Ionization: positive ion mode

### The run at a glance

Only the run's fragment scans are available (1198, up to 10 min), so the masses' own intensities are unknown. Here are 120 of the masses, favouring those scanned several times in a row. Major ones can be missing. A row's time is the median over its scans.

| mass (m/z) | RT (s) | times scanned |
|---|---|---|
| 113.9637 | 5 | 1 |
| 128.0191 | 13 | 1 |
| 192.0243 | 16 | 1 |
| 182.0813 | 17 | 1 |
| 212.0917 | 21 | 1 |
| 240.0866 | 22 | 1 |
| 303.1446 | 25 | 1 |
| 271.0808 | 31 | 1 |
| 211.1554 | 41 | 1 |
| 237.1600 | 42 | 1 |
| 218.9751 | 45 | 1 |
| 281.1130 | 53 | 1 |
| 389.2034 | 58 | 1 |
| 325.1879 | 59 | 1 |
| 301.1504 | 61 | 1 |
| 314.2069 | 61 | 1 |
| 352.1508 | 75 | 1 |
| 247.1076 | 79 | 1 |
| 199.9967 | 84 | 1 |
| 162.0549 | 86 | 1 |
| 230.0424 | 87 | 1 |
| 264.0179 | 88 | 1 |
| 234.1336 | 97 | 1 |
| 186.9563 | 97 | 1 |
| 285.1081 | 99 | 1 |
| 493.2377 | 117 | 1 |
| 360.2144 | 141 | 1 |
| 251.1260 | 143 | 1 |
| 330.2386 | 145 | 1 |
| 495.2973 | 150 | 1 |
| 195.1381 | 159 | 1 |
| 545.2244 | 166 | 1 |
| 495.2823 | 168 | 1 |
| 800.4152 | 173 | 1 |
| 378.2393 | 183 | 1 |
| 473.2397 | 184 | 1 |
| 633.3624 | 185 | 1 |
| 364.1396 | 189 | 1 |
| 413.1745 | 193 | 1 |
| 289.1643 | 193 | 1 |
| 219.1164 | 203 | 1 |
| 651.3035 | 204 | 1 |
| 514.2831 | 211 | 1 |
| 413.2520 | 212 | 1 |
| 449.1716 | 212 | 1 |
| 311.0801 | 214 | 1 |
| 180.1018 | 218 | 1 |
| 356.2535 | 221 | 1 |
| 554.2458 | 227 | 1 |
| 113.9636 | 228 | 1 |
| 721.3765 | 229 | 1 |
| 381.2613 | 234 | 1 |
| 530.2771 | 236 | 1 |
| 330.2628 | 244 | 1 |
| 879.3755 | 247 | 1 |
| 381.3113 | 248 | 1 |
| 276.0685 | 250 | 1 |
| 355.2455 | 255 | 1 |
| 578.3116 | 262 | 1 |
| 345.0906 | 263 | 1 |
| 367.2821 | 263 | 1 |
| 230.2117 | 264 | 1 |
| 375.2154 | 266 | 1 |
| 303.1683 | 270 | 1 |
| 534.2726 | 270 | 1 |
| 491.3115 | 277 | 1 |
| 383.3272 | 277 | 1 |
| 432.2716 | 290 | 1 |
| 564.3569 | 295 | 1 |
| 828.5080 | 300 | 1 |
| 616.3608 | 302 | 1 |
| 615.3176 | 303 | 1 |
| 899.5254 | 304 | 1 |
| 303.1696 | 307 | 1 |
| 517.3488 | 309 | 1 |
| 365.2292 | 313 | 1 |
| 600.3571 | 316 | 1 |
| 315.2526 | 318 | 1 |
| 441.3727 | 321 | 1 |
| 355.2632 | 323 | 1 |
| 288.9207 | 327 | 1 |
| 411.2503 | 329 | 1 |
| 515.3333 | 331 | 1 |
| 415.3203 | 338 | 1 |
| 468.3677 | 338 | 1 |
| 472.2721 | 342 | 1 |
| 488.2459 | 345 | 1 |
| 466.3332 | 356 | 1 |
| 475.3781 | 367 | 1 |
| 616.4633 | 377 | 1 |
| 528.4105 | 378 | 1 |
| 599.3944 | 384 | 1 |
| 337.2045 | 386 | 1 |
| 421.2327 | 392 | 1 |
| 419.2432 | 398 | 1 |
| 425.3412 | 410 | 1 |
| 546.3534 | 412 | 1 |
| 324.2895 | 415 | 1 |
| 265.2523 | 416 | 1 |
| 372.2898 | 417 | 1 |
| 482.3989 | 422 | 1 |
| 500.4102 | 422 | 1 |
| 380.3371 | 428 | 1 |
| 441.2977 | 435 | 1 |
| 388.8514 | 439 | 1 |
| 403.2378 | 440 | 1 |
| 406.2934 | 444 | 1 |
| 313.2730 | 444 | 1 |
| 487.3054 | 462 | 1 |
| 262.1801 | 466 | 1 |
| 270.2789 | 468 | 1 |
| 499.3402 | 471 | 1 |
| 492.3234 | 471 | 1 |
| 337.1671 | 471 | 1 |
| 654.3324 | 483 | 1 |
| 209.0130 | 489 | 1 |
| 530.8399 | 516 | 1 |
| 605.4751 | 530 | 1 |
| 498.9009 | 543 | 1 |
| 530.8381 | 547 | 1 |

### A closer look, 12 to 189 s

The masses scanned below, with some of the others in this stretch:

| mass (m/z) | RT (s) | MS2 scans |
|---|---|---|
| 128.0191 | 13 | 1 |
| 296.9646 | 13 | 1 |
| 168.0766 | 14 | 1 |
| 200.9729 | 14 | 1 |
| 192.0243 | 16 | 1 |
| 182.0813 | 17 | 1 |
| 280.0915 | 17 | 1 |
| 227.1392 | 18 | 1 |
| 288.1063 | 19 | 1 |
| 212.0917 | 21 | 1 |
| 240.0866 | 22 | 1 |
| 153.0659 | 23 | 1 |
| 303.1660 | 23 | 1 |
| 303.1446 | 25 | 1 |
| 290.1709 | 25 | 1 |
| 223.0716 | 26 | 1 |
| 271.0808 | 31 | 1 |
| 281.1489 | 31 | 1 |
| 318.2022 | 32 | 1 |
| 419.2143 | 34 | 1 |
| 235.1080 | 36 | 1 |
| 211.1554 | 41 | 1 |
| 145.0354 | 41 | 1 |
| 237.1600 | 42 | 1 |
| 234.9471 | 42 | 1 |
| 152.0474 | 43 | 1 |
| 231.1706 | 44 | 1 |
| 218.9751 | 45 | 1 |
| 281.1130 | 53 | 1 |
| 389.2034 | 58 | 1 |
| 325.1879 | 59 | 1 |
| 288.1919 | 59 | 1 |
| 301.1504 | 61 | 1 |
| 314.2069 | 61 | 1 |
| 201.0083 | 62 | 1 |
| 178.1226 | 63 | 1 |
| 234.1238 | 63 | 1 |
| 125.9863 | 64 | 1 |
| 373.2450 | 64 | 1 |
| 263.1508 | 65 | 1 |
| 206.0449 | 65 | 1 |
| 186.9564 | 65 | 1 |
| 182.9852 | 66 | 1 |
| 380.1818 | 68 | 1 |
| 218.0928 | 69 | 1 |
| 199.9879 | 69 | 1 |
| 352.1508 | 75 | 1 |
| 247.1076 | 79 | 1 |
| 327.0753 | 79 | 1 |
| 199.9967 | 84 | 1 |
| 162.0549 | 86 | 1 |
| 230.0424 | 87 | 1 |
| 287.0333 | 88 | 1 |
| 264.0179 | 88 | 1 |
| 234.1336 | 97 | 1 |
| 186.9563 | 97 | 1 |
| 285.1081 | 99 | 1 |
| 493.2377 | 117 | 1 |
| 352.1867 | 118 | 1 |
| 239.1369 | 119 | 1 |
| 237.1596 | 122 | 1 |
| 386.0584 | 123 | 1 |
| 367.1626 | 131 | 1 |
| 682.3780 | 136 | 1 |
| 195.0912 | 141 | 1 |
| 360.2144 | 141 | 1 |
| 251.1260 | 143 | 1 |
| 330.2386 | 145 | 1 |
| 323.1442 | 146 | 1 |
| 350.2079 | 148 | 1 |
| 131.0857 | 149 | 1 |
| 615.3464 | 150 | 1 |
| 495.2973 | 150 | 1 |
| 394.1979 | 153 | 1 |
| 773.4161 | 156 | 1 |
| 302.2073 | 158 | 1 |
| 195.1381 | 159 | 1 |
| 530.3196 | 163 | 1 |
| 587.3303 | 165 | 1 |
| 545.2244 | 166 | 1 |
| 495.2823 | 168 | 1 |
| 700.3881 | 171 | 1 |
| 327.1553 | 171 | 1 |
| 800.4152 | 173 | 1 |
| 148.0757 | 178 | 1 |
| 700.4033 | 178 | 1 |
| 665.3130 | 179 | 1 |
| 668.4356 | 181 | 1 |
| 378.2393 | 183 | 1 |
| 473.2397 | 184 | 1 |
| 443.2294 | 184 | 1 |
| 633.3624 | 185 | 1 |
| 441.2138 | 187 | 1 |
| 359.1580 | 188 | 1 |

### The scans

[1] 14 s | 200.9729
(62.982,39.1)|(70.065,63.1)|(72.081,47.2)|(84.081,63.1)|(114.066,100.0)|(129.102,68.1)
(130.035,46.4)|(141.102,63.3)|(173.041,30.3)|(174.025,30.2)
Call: No formula scored well. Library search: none.

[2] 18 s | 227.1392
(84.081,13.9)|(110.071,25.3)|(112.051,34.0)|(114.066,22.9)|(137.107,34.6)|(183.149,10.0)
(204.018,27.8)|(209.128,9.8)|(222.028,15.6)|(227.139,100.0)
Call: The ion is C11H19N2O3+. This scan alone may not settle the call.

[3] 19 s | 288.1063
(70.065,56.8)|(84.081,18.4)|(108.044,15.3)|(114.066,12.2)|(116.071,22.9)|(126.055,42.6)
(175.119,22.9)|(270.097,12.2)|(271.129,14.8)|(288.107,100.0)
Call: Ion C10H19NNaO7+, likely [M+Na]+ of C10H19NO7; structure open. Another ion of the same compound would help confirm this. Confidence 0.81.
Annotated peaks: 70.065: C4H8N+; 84.081: C5H10N+; 108.044: C6H6NO+; 116.071: C5H10NO2+; 126.055: C6H8NO2+; 288.107: precursor

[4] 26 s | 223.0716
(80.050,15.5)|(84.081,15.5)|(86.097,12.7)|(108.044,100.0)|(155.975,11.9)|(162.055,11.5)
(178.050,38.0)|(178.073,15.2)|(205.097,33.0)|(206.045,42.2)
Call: The ion is C10H11N2O4+. This scan alone may not settle the call. Confidence 0.93.
Annotated peaks: 80.050: C5H6N+; 108.044: C6H6NO+; 162.055: C9H8NO2+ (CH3NO2 lost); 178.050: C9H8NO3+ (CH3NO lost); 178.073: C9H10N2O2+•; 206.045: C10H8NO4+ (NH3 lost)

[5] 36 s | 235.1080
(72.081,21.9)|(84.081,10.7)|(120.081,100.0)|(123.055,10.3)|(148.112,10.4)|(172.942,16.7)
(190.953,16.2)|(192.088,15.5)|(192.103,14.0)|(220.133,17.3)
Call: Ion C12H15N2O3+, likely [M+H]+ of C12H14N2O3; structure open. Confidence 0.76.
Annotated peaks: 72.081: C4H10N+; 84.081: C5H10N+; 120.081: C8H10N+; 123.055: C6H7N2O+; 148.112: C10H14N+ (C2HNO3 lost); 192.103: C11H14NO2+ (HNCO lost)

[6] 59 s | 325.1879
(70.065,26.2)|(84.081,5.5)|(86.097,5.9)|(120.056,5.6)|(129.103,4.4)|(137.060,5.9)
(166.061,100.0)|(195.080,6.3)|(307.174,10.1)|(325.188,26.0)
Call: Fragments with one fitting formula: 137.060 C8H9O2+, 120.056 C6H6N3+, 86.097 C5H12N+, 84.081 C5H10N+, 70.065 C4H8N+. Tentative formulas, best first: C15H25N4O4+ 0.49. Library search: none.

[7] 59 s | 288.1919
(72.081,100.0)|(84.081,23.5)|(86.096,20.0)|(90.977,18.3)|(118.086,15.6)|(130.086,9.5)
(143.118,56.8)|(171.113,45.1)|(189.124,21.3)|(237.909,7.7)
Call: [M+H]+ of C13H25N3O4; a weak lead is Val-Ala-Val, CC(NC(=O)C(N)C(C)C)C(=O)NC(C(=O)O)C(C)C or something close to it. Confidence 0.51. Likely class: Polypeptides.
Annotated peaks: 72.081: C4H10N+; 84.081: C5H10N+; 86.096: C5H12N+; 118.086: C5H12NO2+; 130.086: C6H12NO2+; 143.118: C7H15N2O+; 171.113: C8H15N2O2+; 189.124: C8H17N2O3+ (C5H9NO lost)

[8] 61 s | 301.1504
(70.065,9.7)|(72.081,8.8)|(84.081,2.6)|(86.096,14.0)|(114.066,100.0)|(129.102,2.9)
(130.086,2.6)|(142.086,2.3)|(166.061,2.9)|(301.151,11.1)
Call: Ion C12H21N4O5+, likely [M+H]+ of C12H20N4O5; structure open. Confidence 0.86.
Annotated peaks: 70.065: C4H8N+; 72.081: C4H10N+; 86.096: C5H12N+; 114.066: C4H8N3O+; 301.151: precursor

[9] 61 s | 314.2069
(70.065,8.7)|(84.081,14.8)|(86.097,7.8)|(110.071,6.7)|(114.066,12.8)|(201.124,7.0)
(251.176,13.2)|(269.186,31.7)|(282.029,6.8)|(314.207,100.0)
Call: Ion C15H28N3O4+, likely [M+H]+ of C15H27N3O4; structure open. This scan alone may not settle the call. Confidence 0.82.
Annotated peaks: 70.065: C4H8N+; 84.081: C5H10N+; 86.097: C5H12N+; 110.071: C5H8N3+; 114.066: C4H8N3O+; 201.124: C9H17N2O3+; 251.176: C14H23N2O2+ (CH5NO2 lost); 269.186: C14H25N2O3+ (CH3NO lost); 314.207: precursor

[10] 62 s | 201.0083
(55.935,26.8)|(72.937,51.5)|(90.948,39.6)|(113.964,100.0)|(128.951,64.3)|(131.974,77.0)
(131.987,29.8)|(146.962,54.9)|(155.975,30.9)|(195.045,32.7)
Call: Reads as inorganic or metal-containing ion. Confidence 0.80.

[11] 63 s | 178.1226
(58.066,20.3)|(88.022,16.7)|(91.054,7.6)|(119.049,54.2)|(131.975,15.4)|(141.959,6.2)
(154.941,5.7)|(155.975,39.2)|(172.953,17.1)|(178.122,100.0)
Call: The ion is C11H16NO+.

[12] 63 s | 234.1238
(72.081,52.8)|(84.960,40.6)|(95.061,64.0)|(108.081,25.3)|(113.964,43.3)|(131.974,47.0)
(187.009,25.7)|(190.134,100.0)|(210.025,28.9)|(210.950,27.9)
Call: Ion formula probably C12H16N3O2+. This spectrum alone may not be enough to confirm it. Confidence 0.70.
Annotated peaks: 72.081: C4H10N+; 95.061: C5H7N2+; 108.081: C7H10N+; 190.134: C11H16N3+ (CO2 lost)

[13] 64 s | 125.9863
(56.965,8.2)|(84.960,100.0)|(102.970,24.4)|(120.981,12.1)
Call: Reads as calcium adduct ion (CaC3H4NO2+). Confidence 0.65.

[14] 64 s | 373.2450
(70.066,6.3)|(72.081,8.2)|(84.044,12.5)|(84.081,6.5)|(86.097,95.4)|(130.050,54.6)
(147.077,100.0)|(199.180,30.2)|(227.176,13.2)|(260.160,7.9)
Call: [M+H]+ of C17H32N4O5; a weak lead is Ile-Ile-Gln, CCC(C)C(N)C(=O)NC(C(=O)NC(CCC(N)=O)C(=O)O)C(C)CC or something close to it. Confidence 0.52.
Possible structures for C17H32N4O5 [M+H]+ (probability): 0.12 Ile-Ile-Gln, CCC(C)C(N)C(=O)NC(C(=O)NC(CCC(N)=O)C(=O)O)C(C)CC; 0.04 Ile-Leu-Gln, CCC(C)C(N)C(=O)NC(CC(C)C)C(=O)NC(CCC(N)=O)C(=O)O; 0.03 Leu-Leu-Gln, CC(C)CC(N)C(=O)NC(CC(C)C)C(=O)NC(CCC(N)=O)C(=O)O; 0.81 not listed
Annotated peaks: 70.066: C4H8N+; 72.081: C4H10N+; 84.044: C4H6NO+; 84.081: C5H10N+; 86.097: C5H12N+; 130.050: C5H8NO3+; 147.077: C5H11N2O3+; 199.180: C11H23N2O+; 227.176: C12H23N2O2+; 260.160: C11H22N3O4+

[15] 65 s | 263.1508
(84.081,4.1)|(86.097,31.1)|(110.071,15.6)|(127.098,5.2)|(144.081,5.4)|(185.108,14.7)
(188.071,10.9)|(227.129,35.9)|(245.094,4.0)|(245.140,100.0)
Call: Neutral losses: H2O to 245.140, 2 H2O to 227.129. Tentative formulas, best first: C13H19N4O2+ 0.66. Top candidate: [M+H]+ of C13H18N4O2. Assuming C13H19N4O2+: assigned ions: 245.140 C13H17N4O+, 227.129 C13H15N4+, 188.071 C11H10NO2+, 185.108 C12H13N2+, 144.081 C10H10N+, 127.098 C5H11N4+, 110.071 C5H8N3+, 86.097 C5H12N+, 84.081 C5H10N+. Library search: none.

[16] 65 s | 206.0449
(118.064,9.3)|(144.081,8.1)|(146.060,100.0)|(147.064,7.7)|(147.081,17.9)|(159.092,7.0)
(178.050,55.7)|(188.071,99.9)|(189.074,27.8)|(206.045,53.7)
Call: [M+H]+ of C10H7NO4; best candidate, uncertain: xanthurenic acid, O=C(O)c1cc(O)c2cccc(O)c2n1. Confidence 0.67.
Possible structures for C10H7NO4 [M+H]+ (probability): 0.67 xanthurenic acid, O=C(O)c1cc(O)c2cccc(O)c2n1; 0.33 not listed
Annotated peaks: 118.064: C8H8N+ (C2O4 lost); 178.050: C9H8NO3+ (CO lost); 206.045: precursor

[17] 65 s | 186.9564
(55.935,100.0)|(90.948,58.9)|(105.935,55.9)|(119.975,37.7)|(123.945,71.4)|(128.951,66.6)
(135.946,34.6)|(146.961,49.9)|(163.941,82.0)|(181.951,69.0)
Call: Reads as inorganic or metal-containing ion. Confidence 0.80.

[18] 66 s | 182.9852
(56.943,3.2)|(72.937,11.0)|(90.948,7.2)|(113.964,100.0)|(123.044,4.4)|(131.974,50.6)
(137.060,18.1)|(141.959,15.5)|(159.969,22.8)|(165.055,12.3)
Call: Reads as inorganic or metal-containing ion. Confidence 0.80.

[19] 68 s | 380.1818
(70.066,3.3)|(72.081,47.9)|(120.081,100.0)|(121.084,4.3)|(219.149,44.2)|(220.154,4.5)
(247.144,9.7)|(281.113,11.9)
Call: [M+H]+ of C18H25N3O6; a weak lead is Val-Phe-Asp, CC(C)C(N)C(=O)NC(Cc1ccccc1)C(=O)NC(CC(=O)O)C(=O)O or something close to it. Confidence 0.63. Likely class: Polypeptides.
Annotated peaks: 72.081: C4H10N+; 120.081: C8H10N+; 219.149: C13H19N2O+; 247.144: C14H19N2O2+; 281.113: C13H17N2O5+ (C5H9NO lost)

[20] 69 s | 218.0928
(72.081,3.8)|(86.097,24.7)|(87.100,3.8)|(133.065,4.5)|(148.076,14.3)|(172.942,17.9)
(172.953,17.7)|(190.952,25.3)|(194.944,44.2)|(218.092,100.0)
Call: Ion formula probably C11H12N3O2+.

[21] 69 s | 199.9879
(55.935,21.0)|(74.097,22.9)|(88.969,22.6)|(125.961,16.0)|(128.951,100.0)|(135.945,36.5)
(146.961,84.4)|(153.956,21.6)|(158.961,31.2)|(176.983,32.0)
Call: Reads as inorganic or metal-containing ion. Confidence 0.80.

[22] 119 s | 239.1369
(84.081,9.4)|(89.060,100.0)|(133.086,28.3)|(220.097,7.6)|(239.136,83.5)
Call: Ion formula probably C10H20N2NaO3+. Another ion of the same compound would help confirm this. Confidence 0.63.
Annotated peaks: 84.081: C5H10N+; 89.060: C4H9O2+; 133.086: C6H13O3+; 239.136: precursor

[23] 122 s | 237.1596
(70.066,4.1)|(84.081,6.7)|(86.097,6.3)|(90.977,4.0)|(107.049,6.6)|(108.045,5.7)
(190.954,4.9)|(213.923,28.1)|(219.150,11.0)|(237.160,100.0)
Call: Ion formula probably C13H21N2O2+.

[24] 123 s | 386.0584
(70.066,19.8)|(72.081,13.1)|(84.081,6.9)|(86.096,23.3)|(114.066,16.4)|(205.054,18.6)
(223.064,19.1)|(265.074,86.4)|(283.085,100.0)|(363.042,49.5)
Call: Fragments with one fitting formula: 114.066 C4H8N3O+, 86.096 C5H12N+, 84.081 C5H10N+, 72.081 C4H10N+, 70.066 C4H8N+. No formula scored well. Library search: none.

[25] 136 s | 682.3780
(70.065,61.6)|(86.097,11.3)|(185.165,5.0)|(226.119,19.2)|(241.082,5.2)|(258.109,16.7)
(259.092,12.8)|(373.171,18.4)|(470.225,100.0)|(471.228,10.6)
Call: Fragments with one fitting formula: 86.097 C5H12N+, 70.065 C4H8N+. No formula scored well. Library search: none.

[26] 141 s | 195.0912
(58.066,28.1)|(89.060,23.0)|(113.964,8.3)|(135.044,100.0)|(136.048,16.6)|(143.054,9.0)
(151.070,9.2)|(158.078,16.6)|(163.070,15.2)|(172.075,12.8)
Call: Fragments with one fitting formula: 89.060 C4H9O2+, 58.066 C3H8N+. No formula scored well. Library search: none.

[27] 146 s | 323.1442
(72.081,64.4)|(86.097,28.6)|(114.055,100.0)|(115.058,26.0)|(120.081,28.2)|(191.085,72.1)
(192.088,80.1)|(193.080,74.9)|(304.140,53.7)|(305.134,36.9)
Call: Neutral losses: H2O to 305.134. Fragments with one fitting formula: 120.081 C8H10N+, 114.055 C5H8NO2+, 86.097 C5H12N+, 72.081 C4H10N+. No formula scored well. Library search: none.

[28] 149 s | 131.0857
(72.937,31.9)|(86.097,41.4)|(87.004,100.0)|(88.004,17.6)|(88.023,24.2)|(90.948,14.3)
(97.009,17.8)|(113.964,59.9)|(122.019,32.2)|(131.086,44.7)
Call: No formula scored well. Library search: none.

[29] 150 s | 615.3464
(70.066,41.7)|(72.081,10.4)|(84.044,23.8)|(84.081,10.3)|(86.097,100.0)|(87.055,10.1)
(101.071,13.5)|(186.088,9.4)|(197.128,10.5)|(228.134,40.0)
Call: Ion C26H47N8O9+, likely [M+H]+ of C26H46N8O9; structure open. This scan alone may not settle the call. Confidence 0.88.
Annotated peaks: 70.066: C4H8N+; 72.081: C4H10N+; 84.044: C4H6NO+; 84.081: C5H10N+; 86.097: C5H12N+; 87.055: C3H7N2O+; 101.071: C4H9N2O+; 186.088: C7H12N3O3+; 197.128: C10H17N2O2+; 228.134: C10H18N3O3+

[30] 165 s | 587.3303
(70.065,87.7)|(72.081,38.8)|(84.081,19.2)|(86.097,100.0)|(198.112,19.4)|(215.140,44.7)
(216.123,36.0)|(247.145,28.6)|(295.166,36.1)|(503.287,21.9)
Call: Fragments with one fitting formula: 86.097 C5H12N+, 84.081 C5H10N+, 72.081 C4H10N+, 70.065 C4H8N+. No formula scored well. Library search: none.

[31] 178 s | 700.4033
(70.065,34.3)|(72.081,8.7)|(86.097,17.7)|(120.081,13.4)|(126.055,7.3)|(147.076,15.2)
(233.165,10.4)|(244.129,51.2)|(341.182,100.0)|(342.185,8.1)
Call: Fragments with one fitting formula: 147.076 C5H11N2O3+, 126.055 C6H8NO2+, 120.081 C8H10N+, 86.097 C5H12N+, 72.081 C4H10N+, 70.065 C4H8N+. No formula scored well. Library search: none.

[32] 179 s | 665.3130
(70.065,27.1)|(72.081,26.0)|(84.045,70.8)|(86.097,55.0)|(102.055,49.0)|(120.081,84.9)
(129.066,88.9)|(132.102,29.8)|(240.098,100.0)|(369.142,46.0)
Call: Ion formula probably C30H45N6O11+. Confidence 0.59.
Annotated peaks: 70.065: C4H8N+; 72.081: C4H10N+; 84.045: C4H6NO+; 86.097: C5H12N+; 102.055: C4H8NO2+; 120.081: C8H10N+; 129.066: C5H9N2O2+; 132.102: C6H14NO2+; 240.098: C10H14N3O4+

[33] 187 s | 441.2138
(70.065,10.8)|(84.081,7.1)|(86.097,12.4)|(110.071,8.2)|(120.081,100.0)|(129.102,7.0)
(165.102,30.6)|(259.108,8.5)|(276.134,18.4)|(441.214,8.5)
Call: Likely Phe-Gln-Phe, NC(=O)CCC(NC(=O)C(N)Cc1ccccc1)C(=O)NC(Cc1ccccc1)C(=O)O or a close isomer (C23H28N4O5, [M+H]+). Confidence 0.74. Likely class: Polypeptides.
Annotated peaks: 70.065: C4H8N+; 84.081: C5H10N+; 86.097: C5H12N+; 110.071: C5H8N3+; 120.081: C8H10N+; 129.102: C6H13N2O+; 165.102: C9H13N2O+; 259.108: C14H15N2O3+; 276.134: C14H18N3O3+; 441.214: precursor

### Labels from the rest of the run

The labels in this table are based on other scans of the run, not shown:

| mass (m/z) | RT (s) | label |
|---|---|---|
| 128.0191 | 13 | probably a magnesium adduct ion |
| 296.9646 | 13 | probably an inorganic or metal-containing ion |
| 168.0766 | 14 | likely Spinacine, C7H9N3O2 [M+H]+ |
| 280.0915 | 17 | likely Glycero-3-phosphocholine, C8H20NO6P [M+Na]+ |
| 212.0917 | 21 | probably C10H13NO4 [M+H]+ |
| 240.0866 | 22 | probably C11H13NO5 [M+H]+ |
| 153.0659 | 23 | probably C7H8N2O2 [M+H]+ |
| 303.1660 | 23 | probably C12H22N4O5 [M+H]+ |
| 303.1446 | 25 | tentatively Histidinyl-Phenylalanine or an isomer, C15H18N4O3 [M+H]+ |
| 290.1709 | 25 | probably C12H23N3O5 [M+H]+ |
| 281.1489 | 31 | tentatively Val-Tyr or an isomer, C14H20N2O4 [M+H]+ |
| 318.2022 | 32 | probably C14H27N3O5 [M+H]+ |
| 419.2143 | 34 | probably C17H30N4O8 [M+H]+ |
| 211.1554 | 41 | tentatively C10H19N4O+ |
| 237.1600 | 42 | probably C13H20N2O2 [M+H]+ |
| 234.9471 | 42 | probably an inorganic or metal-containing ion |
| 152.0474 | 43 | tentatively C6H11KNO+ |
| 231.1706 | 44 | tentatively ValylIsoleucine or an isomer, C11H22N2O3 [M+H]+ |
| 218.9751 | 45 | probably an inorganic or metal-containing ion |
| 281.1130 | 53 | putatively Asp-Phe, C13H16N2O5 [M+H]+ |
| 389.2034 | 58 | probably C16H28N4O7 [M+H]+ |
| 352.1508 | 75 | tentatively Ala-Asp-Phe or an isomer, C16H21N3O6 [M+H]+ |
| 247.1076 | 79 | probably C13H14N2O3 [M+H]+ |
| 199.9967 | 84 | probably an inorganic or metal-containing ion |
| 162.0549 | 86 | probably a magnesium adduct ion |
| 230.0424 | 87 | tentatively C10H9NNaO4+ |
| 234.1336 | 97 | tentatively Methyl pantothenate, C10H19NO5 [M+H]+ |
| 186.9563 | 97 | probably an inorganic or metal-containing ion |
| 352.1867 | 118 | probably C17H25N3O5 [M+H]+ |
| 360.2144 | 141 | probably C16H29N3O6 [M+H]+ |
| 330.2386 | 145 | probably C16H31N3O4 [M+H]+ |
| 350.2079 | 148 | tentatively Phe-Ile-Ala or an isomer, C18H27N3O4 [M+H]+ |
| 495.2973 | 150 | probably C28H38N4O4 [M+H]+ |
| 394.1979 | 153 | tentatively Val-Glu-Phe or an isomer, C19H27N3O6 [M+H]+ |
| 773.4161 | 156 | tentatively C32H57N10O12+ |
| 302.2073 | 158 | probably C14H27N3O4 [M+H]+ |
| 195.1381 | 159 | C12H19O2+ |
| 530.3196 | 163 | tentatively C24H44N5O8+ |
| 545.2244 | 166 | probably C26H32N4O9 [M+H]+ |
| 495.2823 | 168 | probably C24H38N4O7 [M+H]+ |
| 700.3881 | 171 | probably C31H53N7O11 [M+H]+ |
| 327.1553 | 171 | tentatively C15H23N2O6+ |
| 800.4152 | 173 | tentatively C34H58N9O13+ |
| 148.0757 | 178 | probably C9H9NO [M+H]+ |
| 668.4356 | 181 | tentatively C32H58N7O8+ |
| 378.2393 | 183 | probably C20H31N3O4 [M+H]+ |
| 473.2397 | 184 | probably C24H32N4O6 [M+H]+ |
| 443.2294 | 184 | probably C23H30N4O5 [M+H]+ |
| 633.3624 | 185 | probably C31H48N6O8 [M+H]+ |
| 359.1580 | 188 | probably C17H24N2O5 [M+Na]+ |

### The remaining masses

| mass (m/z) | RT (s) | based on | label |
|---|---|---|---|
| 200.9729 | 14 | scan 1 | not assigned |
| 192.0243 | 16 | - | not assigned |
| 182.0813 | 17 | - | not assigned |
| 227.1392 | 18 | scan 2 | probably C11H19N2O3+ |
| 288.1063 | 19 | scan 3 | probably C10H19NO7 [M+Na]+ |
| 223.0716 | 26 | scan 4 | probably C10H11N2O4+ |
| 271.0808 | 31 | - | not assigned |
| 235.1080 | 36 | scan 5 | probably C12H14N2O3 [M+H]+ |
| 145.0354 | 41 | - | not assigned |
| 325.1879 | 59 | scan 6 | not assigned |
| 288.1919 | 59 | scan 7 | tentatively Val-Ala-Val or an isomer, C13H25N3O4 [M+H]+ |
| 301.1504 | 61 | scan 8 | probably C12H20N4O5 [M+H]+ |
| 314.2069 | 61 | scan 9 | probably C15H27N3O4 [M+H]+ |
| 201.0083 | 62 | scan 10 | probably an inorganic or metal-containing ion |
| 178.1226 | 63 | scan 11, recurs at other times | probably C11H16NO+ (perhaps background, or a peak's tail) |
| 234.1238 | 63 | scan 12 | tentatively C12H16N3O2+ |
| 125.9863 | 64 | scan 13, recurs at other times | probably a calcium adduct ion (perhaps background, or a peak's tail) |
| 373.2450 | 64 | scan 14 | tentatively Ile-Ile-Gln or an isomer, C17H32N4O5 [M+H]+ |
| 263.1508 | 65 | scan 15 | not assigned |
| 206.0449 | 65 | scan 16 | tentatively xanthurenic acid, C10H7NO4 [M+H]+ |
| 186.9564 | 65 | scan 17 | probably an inorganic or metal-containing ion |
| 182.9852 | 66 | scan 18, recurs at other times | probably an inorganic or metal-containing ion (perhaps background, or a peak's tail) |
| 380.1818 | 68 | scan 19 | tentatively Val-Phe-Asp or an isomer, C18H25N3O6 [M+H]+ |
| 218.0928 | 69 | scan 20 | tentatively C11H12N3O2+ |
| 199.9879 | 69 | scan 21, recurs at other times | probably an inorganic or metal-containing ion (perhaps background, or a peak's tail) |
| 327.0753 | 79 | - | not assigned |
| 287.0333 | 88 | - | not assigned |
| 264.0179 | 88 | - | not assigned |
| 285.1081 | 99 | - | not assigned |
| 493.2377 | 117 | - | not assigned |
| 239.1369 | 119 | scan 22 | tentatively C10H20N2NaO3+ |
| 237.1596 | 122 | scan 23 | tentatively C13H21N2O2+ |
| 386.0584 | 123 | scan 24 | not assigned |
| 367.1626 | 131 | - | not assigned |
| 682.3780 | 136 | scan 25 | not assigned |
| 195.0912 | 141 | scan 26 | not assigned |
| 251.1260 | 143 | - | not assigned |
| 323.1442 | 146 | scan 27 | not assigned |
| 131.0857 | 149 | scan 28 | not assigned |
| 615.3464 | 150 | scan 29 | probably C26H46N8O9 [M+H]+ |
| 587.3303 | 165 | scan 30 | not assigned |
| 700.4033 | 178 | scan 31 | not assigned |
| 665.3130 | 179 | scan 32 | tentatively C30H45N6O11+ |
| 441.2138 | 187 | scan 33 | likely Phe-Gln-Phe or an isomer, C23H28N4O5 [M+H]+ |